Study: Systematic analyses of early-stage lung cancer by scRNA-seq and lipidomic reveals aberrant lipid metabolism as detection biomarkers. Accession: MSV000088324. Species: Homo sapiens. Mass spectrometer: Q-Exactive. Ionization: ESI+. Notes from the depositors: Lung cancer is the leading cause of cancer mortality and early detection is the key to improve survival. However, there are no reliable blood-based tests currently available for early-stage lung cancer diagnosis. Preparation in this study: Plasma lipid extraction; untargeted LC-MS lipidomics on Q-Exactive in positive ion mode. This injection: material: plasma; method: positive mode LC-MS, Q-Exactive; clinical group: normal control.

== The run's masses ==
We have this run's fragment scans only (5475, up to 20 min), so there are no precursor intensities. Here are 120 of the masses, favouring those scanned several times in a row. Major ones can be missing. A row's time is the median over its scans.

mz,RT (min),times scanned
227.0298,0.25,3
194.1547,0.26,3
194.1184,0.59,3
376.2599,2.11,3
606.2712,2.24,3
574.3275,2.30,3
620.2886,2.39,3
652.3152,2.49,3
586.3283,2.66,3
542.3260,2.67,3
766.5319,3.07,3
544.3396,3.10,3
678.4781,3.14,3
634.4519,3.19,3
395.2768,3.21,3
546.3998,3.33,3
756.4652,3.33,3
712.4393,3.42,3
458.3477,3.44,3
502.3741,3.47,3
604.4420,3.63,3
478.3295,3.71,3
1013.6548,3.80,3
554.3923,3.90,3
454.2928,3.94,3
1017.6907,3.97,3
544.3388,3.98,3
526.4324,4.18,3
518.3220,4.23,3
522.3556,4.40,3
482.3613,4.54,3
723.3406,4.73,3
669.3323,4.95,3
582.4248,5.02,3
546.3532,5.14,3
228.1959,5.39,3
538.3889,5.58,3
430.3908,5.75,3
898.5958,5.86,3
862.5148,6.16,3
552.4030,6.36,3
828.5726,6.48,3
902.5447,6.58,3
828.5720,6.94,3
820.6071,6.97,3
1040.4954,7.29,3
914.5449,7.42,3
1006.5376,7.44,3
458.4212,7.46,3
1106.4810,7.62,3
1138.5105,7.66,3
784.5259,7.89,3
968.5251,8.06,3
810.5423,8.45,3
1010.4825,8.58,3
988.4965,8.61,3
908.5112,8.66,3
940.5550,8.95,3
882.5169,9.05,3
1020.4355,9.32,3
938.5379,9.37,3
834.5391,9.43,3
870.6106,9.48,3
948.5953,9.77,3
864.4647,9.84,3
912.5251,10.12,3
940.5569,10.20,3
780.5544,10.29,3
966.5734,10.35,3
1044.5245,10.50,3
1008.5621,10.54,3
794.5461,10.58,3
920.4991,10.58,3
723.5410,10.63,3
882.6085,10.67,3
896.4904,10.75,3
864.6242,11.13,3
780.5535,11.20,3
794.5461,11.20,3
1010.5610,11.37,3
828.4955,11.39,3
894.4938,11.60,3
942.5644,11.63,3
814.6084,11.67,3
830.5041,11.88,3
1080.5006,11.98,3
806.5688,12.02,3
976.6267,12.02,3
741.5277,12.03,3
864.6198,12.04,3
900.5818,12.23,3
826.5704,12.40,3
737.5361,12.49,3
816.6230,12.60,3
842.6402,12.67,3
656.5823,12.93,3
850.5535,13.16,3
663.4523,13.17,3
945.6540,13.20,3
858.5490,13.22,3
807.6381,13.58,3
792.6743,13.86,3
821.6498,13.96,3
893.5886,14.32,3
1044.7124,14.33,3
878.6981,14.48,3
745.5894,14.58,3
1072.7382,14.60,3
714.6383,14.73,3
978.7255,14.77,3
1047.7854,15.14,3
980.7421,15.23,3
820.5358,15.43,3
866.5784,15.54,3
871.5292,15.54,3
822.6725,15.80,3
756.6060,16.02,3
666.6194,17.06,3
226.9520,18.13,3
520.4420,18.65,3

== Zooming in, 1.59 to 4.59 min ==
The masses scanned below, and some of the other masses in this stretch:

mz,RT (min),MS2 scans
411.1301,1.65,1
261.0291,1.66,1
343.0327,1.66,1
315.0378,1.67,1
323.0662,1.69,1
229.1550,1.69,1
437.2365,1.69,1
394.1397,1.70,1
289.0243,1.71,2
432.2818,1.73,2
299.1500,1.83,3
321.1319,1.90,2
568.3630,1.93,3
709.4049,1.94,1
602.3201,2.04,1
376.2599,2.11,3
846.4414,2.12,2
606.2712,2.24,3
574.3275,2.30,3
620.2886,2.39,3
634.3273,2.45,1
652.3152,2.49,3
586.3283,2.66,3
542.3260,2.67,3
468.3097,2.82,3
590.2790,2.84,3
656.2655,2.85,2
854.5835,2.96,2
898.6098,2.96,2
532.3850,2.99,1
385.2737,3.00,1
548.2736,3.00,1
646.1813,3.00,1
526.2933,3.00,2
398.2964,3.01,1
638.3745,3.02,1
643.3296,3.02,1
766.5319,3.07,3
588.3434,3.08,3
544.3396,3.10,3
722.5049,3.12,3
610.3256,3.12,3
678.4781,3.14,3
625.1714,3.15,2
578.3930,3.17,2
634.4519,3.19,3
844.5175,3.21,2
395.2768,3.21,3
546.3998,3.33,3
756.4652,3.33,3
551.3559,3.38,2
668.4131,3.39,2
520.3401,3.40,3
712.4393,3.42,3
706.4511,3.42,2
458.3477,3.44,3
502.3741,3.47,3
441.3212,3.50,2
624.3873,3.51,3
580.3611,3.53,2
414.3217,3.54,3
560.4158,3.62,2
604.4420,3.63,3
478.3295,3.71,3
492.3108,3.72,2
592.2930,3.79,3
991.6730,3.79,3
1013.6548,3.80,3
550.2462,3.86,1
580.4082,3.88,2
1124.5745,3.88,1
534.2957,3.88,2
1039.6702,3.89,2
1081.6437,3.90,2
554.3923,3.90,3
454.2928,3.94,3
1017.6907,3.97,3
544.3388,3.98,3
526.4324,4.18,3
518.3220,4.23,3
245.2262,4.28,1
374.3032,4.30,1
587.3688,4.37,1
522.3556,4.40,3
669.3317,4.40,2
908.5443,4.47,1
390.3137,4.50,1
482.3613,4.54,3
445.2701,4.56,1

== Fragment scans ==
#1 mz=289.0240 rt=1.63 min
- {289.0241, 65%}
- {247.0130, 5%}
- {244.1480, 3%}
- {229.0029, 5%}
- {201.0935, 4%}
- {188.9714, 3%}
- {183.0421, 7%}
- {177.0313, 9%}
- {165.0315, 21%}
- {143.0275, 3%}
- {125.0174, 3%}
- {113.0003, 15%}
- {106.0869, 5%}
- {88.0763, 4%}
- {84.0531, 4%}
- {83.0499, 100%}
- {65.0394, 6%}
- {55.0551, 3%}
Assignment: Tentatively COP1(=O)OCC2(CO1)COP(=O)(OC)OC2 or a related isomer (C7H14O8P2, [M+H]+). Estimated probability 0.52.
Possible structures for C7H14O8P2 [M+H]+ (probability): 0.40 COP1(=O)OCC2(CO1)COP(=O)(OC)OC2 | 0.60 other
Peak formulas, by exact mass: 289.0241 C7H15O8P2+ (precursor) | 247.0130 C5H13O7P2+ (C2H2O lost) | 229.0029 C5H11O6P2+ (C2H4O2 lost) | 183.0421 C5H12O5P+ | 177.0313 C6H10O4P+ | 165.0315 C5H10O4P+ | 113.0003 CH6O4P+ | 83.0499 C5H7O+ | 65.0394 C5H5+

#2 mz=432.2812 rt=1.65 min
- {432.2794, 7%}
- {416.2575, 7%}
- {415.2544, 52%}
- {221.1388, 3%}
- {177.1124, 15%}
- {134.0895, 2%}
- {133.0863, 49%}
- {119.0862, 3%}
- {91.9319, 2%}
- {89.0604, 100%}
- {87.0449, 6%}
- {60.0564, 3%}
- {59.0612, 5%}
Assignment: Likely Nonaethylene glycol, OCCOCCOCCOCCOCCOCCOCCOCCOCCO (C18H38O10, [M+NH4]+). Estimated probability 0.87. Likely class: Organooxygen compounds.
Possible structures for C18H38O10 [M+NH4]+ (probability): 0.87 Nonaethylene glycol, OCCOCCOCCOCCOCCOCCOCCOCCOCCO | 0.13 other
Peak formulas, by exact mass: 432.2794 C18H42NO10+ (precursor) | 415.2544 C18H39O10+ (NH3 lost) | 177.1124 C8H17O4+ | 133.0863 C6H13O3+ | 89.0604 C4H9O2+ | 87.0449 C4H7O2+

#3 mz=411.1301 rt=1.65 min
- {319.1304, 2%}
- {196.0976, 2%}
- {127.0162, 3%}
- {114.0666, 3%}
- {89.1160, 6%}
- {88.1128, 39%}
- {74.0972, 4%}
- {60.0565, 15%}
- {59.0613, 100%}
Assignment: Low-mass fragments fit 88.1128 C5H14N+, 59.0613 C2H7N2+. Ranked ion formulas (unconfirmed): C20H19N4O6+, score 0.30.

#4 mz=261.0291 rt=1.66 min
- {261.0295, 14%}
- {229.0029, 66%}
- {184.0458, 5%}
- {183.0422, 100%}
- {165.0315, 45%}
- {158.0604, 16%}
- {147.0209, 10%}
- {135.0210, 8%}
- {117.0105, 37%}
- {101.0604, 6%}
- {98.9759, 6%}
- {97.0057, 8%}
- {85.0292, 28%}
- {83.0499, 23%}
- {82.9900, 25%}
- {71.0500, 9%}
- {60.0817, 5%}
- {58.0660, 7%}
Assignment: Likely calcium adduct ion: CaC8H13O7+. Estimated probability 0.67.

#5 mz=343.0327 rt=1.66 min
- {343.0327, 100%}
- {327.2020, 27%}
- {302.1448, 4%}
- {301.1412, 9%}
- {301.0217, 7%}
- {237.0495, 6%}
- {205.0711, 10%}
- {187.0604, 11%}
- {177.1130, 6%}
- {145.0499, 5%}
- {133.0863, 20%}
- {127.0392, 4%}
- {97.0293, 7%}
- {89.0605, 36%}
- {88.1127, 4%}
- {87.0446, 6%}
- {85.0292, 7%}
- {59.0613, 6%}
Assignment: Low-mass fragments fit 89.0605 C4H9O2+, 88.1127 C5H14N+, 87.0446 C4H7O2+, 85.0292 C4H5O2+, 59.0613 C2H7N2+.

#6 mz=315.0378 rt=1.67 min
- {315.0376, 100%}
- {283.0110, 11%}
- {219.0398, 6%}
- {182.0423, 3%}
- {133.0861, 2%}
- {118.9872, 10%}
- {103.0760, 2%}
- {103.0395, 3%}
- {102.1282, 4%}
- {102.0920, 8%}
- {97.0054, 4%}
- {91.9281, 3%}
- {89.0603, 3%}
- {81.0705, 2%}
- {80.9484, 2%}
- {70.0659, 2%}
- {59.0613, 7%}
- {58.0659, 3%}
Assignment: Low-mass fragments fit 103.0395 C4H7O3+, 102.1282 C6H16N+, 89.0603 C4H9O2+, 81.0705 C6H9+, 70.0659 C4H8N+, 59.0613 C2H7N2+, 58.0659 C3H8N+.

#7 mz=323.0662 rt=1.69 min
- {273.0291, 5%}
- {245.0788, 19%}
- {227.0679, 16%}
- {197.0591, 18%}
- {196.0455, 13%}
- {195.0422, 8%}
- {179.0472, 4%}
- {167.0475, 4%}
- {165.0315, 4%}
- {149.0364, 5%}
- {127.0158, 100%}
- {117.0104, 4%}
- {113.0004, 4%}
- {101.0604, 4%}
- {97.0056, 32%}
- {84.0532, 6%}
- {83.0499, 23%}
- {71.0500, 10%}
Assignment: Best ion formula, uncertain: C8H21O9P2+. Estimated probability 0.63.
Peak formulas, by exact mass: 273.0291 C7H15O7P2+ | 227.0679 C7H16O6P+ (CH5O3P lost) | 197.0591 C6H14O5P+ | 195.0422 C6H12O5P+ | 149.0364 C5H10O3P+ | 127.0158 C2H8O4P+ | 113.0004 CH6O4P+ | 97.0056 CH6O3P+ | 83.0499 C5H7O+ | 71.0500 C4H7O+

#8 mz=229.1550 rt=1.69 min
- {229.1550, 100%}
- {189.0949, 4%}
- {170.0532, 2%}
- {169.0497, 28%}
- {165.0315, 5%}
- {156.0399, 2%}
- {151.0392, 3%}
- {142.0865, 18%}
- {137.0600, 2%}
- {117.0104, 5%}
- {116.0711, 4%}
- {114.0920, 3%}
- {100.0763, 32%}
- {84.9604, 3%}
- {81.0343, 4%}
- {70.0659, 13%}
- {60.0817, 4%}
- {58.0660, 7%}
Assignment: Best ion formula, uncertain: C11H21N2O3+. Estimated probability 0.63.
Peak formulas, by exact mass: 229.1550 C11H21N2O3+ (precursor) | 142.0865 C7H12NO2+ (C4H9NO lost) | 137.0600 C8H9O2+ | 116.0711 C5H10NO2+ | 114.0920 C6H12NO+ | 100.0763 C5H10NO+ | 81.0343 C5H5O+ | 70.0659 C4H8N+ | 60.0817 C3H10N+ | 58.0660 C3H8N+

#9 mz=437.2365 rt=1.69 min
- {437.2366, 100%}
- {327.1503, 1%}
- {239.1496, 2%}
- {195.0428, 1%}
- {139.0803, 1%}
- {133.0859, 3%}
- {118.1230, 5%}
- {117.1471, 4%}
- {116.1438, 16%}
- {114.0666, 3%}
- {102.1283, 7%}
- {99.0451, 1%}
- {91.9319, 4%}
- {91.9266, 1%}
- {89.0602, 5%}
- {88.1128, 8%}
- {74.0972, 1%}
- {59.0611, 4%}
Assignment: Elutes with scan 2, and together they fit one molecule, C18H38O10, as [M+NH4]+ there and [M+Na]+ here. From this scan alone: Low-mass fragments fit 118.1230 C6H16NO+, 116.1438 C7H18N+, 102.1283 C6H16N+, 89.0602 C4H9O2+, 88.1128 C5H14N+, 74.0972 C4H12N+, 59.0611 C2H7N2+.

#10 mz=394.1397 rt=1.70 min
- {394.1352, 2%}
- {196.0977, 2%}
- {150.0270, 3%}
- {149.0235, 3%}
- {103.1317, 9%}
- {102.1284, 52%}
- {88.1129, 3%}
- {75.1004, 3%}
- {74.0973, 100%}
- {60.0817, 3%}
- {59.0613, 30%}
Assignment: Low-mass fragments fit 102.1284 C6H16N+, 74.0973 C4H12N+, 59.0613 C2H7N2+. Ranked ion formulas (unconfirmed): C21H20N3O5+, score 0.57. If right, neutral C21H19N3O5, [M+H]+.

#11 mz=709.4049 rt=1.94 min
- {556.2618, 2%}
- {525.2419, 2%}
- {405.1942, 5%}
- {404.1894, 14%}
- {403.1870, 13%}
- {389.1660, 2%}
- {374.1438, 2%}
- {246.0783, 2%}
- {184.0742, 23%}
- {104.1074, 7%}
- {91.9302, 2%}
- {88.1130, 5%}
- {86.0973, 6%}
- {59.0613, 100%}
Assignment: Low-mass fragments fit 104.1074 C5H14NO+, 86.0973 C5H12N+, 59.0613 C2H7N2+.

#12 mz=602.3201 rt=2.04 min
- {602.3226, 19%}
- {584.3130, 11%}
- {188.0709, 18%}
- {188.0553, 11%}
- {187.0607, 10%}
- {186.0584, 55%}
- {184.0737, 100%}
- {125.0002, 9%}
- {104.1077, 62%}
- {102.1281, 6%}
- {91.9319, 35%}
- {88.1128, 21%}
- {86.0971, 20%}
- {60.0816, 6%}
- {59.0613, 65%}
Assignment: Neutral losses: H2O to 584.3130. Low-mass fragments fit 104.1077 C5H14NO+, 102.1281 C6H16N+, 88.1128 C5H14N+, 86.0971 C5H12N+, 60.0816 C3H10N+, 59.0613 C2H7N2+.

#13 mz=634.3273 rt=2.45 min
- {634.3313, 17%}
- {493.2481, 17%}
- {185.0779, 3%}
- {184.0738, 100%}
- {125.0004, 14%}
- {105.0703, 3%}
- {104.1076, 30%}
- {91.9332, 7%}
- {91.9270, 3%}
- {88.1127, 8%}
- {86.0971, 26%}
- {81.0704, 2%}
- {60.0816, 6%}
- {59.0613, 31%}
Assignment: Low-mass fragments fit 104.1076 C5H14NO+, 88.1127 C5H14N+, 86.0971 C5H12N+, 60.0816 C3H10N+, 59.0613 C2H7N2+.

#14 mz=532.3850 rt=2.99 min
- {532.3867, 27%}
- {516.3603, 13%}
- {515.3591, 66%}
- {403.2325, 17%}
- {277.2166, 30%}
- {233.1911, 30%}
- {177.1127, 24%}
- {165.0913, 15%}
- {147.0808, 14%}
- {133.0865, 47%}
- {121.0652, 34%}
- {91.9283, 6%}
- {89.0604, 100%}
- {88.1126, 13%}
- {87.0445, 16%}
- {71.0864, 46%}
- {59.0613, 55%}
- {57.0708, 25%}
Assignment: Likely CC(C)(C)CC(C)(C)c1ccc(OCCOCCOCCOCCOCCOCCOCCO)cc1 (C28H50O8, [M+NH4]+). Estimated probability 0.71. Likely class: Benzene and substituted derivatives.
Possible structures for C28H50O8 [M+NH4]+ (probability): 0.71 CC(C)(C)CC(C)(C)c1ccc(OCCOCCOCCOCCOCCOCCOCCO)cc1 | 0.06 CCCCCCCCc1ccc(OCCOCCOCCOCCOCCOCCOCCO)cc1 | 0.23 other
Peak formulas, by exact mass: 532.3867 C28H54NO8+ (precursor) | 515.3591 C28H51O8+ (NH3 lost) | 403.2325 C20H35O8+ | 277.2166 C18H29O2+ | 233.1911 C16H25O+ | 165.0913 C10H13O2+ | 147.0808 C10H11O+ | 121.0652 C8H9O+ | 87.0445 C4H7O2+ | 71.0864 C5H11+ | 57.0708 C4H9+

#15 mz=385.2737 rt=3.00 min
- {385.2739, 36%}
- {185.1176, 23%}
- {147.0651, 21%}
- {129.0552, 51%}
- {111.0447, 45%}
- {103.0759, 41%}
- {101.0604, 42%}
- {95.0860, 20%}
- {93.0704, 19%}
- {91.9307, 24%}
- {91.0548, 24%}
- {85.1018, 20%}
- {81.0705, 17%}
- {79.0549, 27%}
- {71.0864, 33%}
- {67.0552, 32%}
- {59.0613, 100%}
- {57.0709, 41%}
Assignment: Best ion formula, uncertain: C25H37O3+. The call may need more than this one scan. Estimated probability 0.58.
Peak formulas, by exact mass: 385.2739 C25H37O3+ (precursor) | 185.1176 C10H17O3+ | 129.0552 C6H9O3+ | 111.0447 C6H7O2+ | 103.0759 C5H11O2+ | 101.0604 C5H9O2+ | 95.0860 C7H11+ | 93.0704 C7H9+ | 91.0548 C7H7+ | 85.1018 C6H13+ | 81.0705 C6H9+ | 79.0549 C6H7+ | 71.0864 C5H11+ | 67.0552 C5H7+ | 57.0709 C4H9+

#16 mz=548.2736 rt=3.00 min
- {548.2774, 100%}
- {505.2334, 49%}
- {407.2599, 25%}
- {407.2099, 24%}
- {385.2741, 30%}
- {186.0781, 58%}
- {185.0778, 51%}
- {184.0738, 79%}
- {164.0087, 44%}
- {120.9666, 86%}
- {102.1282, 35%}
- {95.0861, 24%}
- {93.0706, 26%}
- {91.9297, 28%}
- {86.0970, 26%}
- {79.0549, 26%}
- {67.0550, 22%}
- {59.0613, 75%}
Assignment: Ion formula C27H44NNaO7P+; adduct and structure open. Estimated probability 0.94. Likely class: Glycerophospholipids.
Peak formulas, by exact mass: 548.2774 C27H44NNaO7P+ (precursor) | 505.2334 C25H39NaO7P+ (C2H5N lost) | 186.0781 C8H12NO4+ | 164.0087 C2H8NNaO4P+ | 102.1282 C6H16N+ | 95.0861 C7H11+ | 93.0706 C7H9+ | 86.0970 C5H12N+ | 79.0549 C6H7+ | 67.0550 C5H7+

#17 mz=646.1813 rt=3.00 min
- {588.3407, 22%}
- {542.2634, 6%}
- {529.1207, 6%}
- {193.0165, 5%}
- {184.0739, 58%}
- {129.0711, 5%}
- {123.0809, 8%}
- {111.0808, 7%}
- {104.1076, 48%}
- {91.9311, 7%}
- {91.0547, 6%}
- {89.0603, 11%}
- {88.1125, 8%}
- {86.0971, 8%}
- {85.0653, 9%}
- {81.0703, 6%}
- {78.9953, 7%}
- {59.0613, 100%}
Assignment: Low-mass fragments fit 129.0711 C10H9+, 104.1076 C5H14NO+, 91.0547 C7H7+, 89.0603 C4H9O2+, 88.1125 C5H14N+, 86.0971 C5H12N+, 81.0703 C6H9+, 59.0613 C2H7N2+.

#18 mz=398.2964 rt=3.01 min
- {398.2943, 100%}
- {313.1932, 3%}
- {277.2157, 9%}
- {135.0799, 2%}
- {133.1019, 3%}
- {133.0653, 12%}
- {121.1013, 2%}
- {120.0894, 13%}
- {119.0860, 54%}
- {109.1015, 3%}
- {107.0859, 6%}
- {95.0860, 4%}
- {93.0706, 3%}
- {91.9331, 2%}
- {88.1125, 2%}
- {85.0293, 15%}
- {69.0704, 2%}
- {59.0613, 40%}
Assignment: Low-mass fragments fit 119.0860 C9H11+, 109.1015 C8H13+, 107.0859 C8H11+, 95.0860 C7H11+, 93.0706 C7H9+, 85.0293 C4H5O2+, 59.0613 C2H7N2+.

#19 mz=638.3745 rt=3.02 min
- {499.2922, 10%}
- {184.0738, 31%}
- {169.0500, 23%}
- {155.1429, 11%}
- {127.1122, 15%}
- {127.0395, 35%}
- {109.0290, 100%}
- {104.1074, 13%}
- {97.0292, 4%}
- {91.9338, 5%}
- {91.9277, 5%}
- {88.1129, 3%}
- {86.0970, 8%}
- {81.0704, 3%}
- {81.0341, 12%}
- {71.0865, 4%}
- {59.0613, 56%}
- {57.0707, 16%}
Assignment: Low-mass fragments fit 104.1074 C5H14NO+, 86.0970 C5H12N+, 59.0613 C2H7N2+, 57.0707 C4H9+.

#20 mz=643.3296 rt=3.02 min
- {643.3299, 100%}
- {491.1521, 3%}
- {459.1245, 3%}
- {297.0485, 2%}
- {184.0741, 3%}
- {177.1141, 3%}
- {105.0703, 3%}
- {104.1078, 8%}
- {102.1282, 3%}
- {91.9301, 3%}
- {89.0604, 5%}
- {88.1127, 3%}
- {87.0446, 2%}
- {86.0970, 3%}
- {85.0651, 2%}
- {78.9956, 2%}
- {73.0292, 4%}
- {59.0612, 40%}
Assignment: Ion formula C30H52NaO13+; adduct and structure open. This ion alone may not settle the call.

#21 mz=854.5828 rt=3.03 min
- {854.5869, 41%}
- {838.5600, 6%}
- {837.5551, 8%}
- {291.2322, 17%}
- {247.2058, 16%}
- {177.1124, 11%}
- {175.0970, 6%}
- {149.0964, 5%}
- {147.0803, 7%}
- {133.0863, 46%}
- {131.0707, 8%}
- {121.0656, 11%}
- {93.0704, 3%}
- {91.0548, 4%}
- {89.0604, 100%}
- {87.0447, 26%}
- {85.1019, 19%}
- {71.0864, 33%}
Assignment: Tentatively CCCCCCCCCc1ccc(OCCOCCOCCOCCOCCOCCOCCOCCOCCOCCOCCOCCOCCOCCO)cc1 or a related isomer (C43H80O15, [M+NH4]+). Estimated probability 0.52.
Possible structures for C43H80O15 [M+NH4]+ (probability): 0.33 CCCCCCCCCc1ccc(OCCOCCOCCOCCOCCOCCOCCOCCOCCOCCOCCOCCOCCOCCO)cc1 | 0.06 CCC(C)CCC(CC)c1ccc(OCCOCCOCCOCCOCCOCCOCCOCCOCCOCCOCCOCCOCCOCCO)cc1 | 0.04 CCCCCCC(C)(C)c1ccc(OCCOCCOCCOCCOCCOCCOCCOCCOCCOCCOCCOCCOCCOCCO)cc1 | 0.57 other
Peak formulas, by exact mass: 854.5869 C43H84NO15+ (precursor) | 838.5600 C42H80NO15+ (CH4 lost) | 291.2322 C19H31O2+ | 247.2058 C17H27O+ | 177.1124 C8H17O4+ | 175.0970 C8H15O4+ | 149.0964 C10H13O+ | 147.0803 C10H11O+ | 133.0863 C6H13O3+ | 131.0707 C6H11O3+ | 121.0656 C8H9O+ | 91.0548 C7H7+ | 89.0604 C4H9O2+ | 87.0447 C4H7O2+ | 85.1019 C6H13+ | 71.0864 C5H11+

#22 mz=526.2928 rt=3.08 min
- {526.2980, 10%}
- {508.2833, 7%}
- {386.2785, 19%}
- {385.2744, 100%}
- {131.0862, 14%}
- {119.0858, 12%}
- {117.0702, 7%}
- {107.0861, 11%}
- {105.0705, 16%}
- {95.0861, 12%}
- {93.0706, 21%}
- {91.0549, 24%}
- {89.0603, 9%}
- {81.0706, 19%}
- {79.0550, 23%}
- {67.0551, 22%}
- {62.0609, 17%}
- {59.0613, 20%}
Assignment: lysophosphatidylethanolamine; LPE 22:6; C27H44NO7P; [M+H]+. The chain is known only by its carbons and double bonds.
Peak formulas, by exact mass: 526.2980 C27H45NO7P+ (precursor) | 508.2833 C27H43NO6P+ (H2O lost) | 131.0862 C10H11+ | 119.0858 C9H11+ | 117.0702 C9H9+ | 107.0861 C8H11+ | 105.0705 C8H9+ | 95.0861 C7H11+ | 93.0706 C7H9+ | 91.0549 C7H7+ | 81.0706 C6H9+ | 79.0550 C6H7+ | 67.0551 C5H7+ | 62.0609 C2H8NO+

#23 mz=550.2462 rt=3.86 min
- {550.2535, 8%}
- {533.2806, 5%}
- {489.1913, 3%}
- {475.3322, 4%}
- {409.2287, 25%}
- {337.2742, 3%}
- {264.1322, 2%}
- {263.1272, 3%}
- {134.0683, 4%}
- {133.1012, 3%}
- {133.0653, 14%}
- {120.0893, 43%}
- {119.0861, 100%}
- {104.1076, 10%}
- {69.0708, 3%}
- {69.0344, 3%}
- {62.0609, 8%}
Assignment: Neutral losses: C2H8NO4P to 409.2287. Low-mass fragments fit 119.0861 C9H11+, 104.1076 C5H14NO+, 62.0609 C2H8NO+.

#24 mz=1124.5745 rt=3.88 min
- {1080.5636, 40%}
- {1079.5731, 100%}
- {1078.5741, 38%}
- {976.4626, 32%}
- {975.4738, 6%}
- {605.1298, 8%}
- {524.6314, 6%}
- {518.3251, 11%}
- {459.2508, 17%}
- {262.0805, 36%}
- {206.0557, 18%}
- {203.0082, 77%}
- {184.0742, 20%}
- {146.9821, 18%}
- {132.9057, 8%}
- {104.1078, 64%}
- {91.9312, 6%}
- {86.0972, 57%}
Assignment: Neutral losses: CH2O2 to 1078.5741. Low-mass fragments fit 104.1078 C5H14NO+, 86.0972 C5H12N+.

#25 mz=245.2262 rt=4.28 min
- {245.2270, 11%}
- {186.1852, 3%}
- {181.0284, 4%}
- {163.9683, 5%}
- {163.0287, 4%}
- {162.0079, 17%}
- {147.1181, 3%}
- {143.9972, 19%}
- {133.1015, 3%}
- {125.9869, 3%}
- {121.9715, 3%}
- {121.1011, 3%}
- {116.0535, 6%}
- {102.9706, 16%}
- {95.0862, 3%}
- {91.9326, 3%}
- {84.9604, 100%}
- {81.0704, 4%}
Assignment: Best ion formula, uncertain: C18H29+. This scan alone may not settle the call. Some main peaks are unassigned, so the spectrum may be mixed.

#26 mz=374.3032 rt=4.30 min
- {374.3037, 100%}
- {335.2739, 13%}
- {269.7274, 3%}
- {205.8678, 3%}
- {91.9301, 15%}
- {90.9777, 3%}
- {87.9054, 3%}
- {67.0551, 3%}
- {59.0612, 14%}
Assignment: Low-mass fragments fit 67.0551 C5H7+, 59.0612 C2H7N2+.

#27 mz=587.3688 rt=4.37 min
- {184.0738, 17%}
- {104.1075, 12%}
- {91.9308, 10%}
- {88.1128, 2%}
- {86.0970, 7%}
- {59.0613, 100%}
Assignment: Low-mass fragments fit 104.1075 C5H14NO+, 86.0970 C5H12N+, 59.0613 C2H7N2+. Ranked ion formulas (unconfirmed): C33H51N2O7+, score 0.10.

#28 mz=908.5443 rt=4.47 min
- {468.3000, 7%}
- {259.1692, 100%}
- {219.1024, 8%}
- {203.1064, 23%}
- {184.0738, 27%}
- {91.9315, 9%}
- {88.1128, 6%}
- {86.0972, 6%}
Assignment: Low-mass fragments fit 88.1128 C5H14N+, 86.0972 C5H12N+.

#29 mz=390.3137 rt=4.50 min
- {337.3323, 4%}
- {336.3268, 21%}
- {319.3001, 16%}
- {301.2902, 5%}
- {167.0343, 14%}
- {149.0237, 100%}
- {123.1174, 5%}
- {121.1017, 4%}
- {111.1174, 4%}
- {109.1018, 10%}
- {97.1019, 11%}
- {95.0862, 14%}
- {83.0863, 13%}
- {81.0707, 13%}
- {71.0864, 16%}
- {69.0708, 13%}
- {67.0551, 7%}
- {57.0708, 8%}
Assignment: Low-mass fragments fit 123.1174 C9H15+, 109.1018 C8H13+, 97.1019 C7H13+, 95.0862 C7H11+, 83.0863 C6H11+, 81.0707 C6H9+, 71.0864 C5H11+, 69.0708 C5H9+, 67.0551 C5H7+, 57.0708 C4H9+. Ranked ion formulas (unconfirmed): C21H45NO3P+, score 0.48.

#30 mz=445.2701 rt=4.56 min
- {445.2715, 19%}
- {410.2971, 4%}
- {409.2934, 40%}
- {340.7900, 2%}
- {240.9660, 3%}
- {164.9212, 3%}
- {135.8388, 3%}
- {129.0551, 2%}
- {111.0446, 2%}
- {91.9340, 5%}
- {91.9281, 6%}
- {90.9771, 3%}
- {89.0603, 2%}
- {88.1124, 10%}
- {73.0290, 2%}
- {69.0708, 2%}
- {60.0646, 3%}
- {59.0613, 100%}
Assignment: Best ion formula, uncertain: C22H43ClNaO5+. Some main peaks are unassigned, so the spectrum may be mixed.

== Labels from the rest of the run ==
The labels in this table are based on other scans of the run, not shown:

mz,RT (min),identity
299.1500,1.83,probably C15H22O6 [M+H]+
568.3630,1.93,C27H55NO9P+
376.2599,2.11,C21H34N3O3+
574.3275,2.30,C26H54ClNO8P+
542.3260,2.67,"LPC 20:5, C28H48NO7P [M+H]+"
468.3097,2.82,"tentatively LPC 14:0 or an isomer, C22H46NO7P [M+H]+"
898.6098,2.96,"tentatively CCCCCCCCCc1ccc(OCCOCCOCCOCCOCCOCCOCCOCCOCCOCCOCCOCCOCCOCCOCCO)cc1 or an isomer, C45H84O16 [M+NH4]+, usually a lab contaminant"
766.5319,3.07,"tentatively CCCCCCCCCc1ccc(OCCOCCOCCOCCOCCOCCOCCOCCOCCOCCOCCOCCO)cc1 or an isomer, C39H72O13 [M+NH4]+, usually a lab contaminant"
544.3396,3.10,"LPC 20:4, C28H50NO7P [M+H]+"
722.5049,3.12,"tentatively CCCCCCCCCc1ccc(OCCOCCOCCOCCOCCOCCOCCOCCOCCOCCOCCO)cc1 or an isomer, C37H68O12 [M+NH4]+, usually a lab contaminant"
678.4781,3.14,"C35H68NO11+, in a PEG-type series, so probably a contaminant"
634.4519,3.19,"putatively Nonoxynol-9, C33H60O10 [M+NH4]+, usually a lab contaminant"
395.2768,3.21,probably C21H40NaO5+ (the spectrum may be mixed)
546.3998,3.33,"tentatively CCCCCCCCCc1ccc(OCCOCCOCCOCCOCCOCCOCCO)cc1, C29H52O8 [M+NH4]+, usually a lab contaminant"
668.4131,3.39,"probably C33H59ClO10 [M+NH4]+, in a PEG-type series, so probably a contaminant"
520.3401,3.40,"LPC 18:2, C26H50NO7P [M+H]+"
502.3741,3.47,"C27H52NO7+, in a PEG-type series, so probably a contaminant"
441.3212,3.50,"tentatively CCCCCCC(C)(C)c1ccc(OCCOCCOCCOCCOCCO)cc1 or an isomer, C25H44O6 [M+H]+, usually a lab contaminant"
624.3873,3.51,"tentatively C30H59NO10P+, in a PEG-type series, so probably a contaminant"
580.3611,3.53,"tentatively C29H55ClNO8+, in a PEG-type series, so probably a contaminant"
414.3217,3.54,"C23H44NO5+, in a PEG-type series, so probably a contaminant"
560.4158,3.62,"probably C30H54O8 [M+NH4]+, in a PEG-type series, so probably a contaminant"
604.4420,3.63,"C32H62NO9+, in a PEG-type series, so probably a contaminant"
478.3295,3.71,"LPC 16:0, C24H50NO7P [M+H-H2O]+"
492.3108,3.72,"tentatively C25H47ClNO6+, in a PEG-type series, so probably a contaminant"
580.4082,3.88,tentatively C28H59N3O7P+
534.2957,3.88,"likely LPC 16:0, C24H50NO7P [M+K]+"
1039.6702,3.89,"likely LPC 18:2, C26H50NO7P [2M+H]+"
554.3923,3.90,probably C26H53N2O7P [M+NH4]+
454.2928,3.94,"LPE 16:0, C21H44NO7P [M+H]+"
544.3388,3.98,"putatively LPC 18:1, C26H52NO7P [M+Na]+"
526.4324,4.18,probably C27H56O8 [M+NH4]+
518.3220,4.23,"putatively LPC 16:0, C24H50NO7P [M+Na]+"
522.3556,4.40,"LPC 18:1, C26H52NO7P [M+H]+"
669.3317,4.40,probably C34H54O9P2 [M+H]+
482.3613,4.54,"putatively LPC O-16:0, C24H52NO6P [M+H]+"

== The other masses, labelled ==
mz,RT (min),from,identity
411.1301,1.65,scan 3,no label
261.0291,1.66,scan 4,probably a calcium adduct ion
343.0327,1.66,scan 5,no label
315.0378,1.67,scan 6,no label
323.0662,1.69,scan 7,tentatively C8H21O9P2+
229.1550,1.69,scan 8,tentatively C11H21N2O3+
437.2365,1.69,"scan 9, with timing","probably [M+Na]+ of the molecule that gives 432.2818 (likely Nonaethylene glycol), usually a lab contaminant"
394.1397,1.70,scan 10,no label
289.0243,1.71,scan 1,"tentatively COP1(=O)OCC2(CO1)COP(=O)(OC)OC2 or an isomer, C7H14O8P2 [M+H]+, usually a lab contaminant"
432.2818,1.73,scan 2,"likely Nonaethylene glycol, C18H38O10 [M+NH4]+, usually a lab contaminant"
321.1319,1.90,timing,probably [M+Na]+ of the molecule that gives 299.1500 (C15H22O6)
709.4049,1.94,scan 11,no label
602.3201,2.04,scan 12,no label
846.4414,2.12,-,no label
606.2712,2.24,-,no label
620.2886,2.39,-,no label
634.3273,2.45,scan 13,no label
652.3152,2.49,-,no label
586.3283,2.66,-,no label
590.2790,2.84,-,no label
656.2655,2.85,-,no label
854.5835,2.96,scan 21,"tentatively CCCCCCCCCc1ccc(OCCOCCOCCOCCOCCOCCOCCOCCOCCOCCOCCOCCOCCOCCO)cc1 or an isomer, C43H80O15 [M+NH4]+, usually a lab contaminant"
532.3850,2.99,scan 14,"likely CC(C)(C)CC(C)(C)c1ccc(OCCOCCOCCOCCOCCOCCOCCO)cc1, C28H50O8 [M+NH4]+, usually a lab contaminant"
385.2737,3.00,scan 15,tentatively C25H37O3+
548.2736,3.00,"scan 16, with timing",probably [M+Na]+ of the molecule that gives 526.2933 (LPE 22:6)
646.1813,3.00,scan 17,no label
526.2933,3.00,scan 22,"LPE 22:6, C27H44NO7P [M+H]+"
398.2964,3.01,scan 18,no label
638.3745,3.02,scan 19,no label
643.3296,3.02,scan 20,probably C30H52NaO13+
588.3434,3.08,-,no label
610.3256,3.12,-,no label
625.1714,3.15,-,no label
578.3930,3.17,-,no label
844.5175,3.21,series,"probably an ethoxylated polymer, in a series 44.026 Da apart in neutral mass"
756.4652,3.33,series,"probably an ethoxylated polymer, in a series 44.026 Da apart in neutral mass"
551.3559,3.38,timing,"probably [M+Na]+ of the molecule that gives 546.3998 (tentatively CCCCCCCCCc1ccc(OCCOCCOCCOCCOCCOCCOCCO)cc1), usually a lab contaminant"
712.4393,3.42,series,"probably an ethoxylated polymer, in a series 44.026 Da apart in neutral mass"
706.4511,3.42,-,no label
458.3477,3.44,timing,"probably [M+NH4]+ of the molecule that gives 441.3212 (tentatively CCCCCCC(C)(C)c1ccc(OCCOCCOCCOCCOCCO)cc1 or an isomer), usually a lab contaminant"
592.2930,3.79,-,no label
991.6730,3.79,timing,probably [2M+H]+ of the molecule that gives 478.3295 (LPC 16:0)
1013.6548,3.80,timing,probably [2M+Na]+ of the molecule that gives 534.2957 (likely LPC 16:0)
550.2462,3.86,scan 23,no label
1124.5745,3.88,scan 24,no label
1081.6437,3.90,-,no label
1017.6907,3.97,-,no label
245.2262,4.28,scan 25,tentatively C18H29+ (the spectrum may be mixed)
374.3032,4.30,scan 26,no label
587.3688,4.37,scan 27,no label
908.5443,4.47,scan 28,no label
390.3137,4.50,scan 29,no label
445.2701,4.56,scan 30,tentatively C22H43ClNaO5+ (the spectrum may be mixed)

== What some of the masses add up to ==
- At 1.73 min, 2 masses probably come from one molecule, likely Nonaethylene glycol (C18H38O10), usually a lab contaminant: 432.2818 [M+NH4]+ and 437.2365 [M+Na]+.
- At 1.83 min, 2 masses probably come from one molecule, C15H22O6: 299.1500 [M+H]+ and 321.1319 [M+Na]+.
- At 3.00 min, 2 masses probably come from one molecule, LPE 22:6 (C27H44NO7P): 526.2933 [M+H]+ and 548.2736 [M+Na]+.
- At 3.33 min, 2 masses probably come from one molecule, tentatively CCCCCCCCCc1ccc(OCCOCCOCCOCCOCCOCCOCCO)cc1 (C29H52O8), usually a lab contaminant: 546.3998 [M+NH4]+ and 551.3559 [M+Na]+.
- At 3.50 min, 2 masses probably come from one molecule, tentatively CCCCCCC(C)(C)c1ccc(OCCOCCOCCOCCOCCO)cc1 or an isomer (C25H44O6), usually a lab contaminant: 441.3212 [M+H]+ and 458.3477 [M+NH4]+.
- At 3.71 min, 2 masses probably come from one molecule, LPC 16:0 (C24H50NO7P): 478.3295 [M+H-H2O]+ and 991.6730 [2M+H]+.
- At 3.88 min, 2 masses probably come from one molecule, likely LPC 16:0 (C24H50NO7P): 534.2957 [M+K]+ and 1013.6548 [2M+Na]+.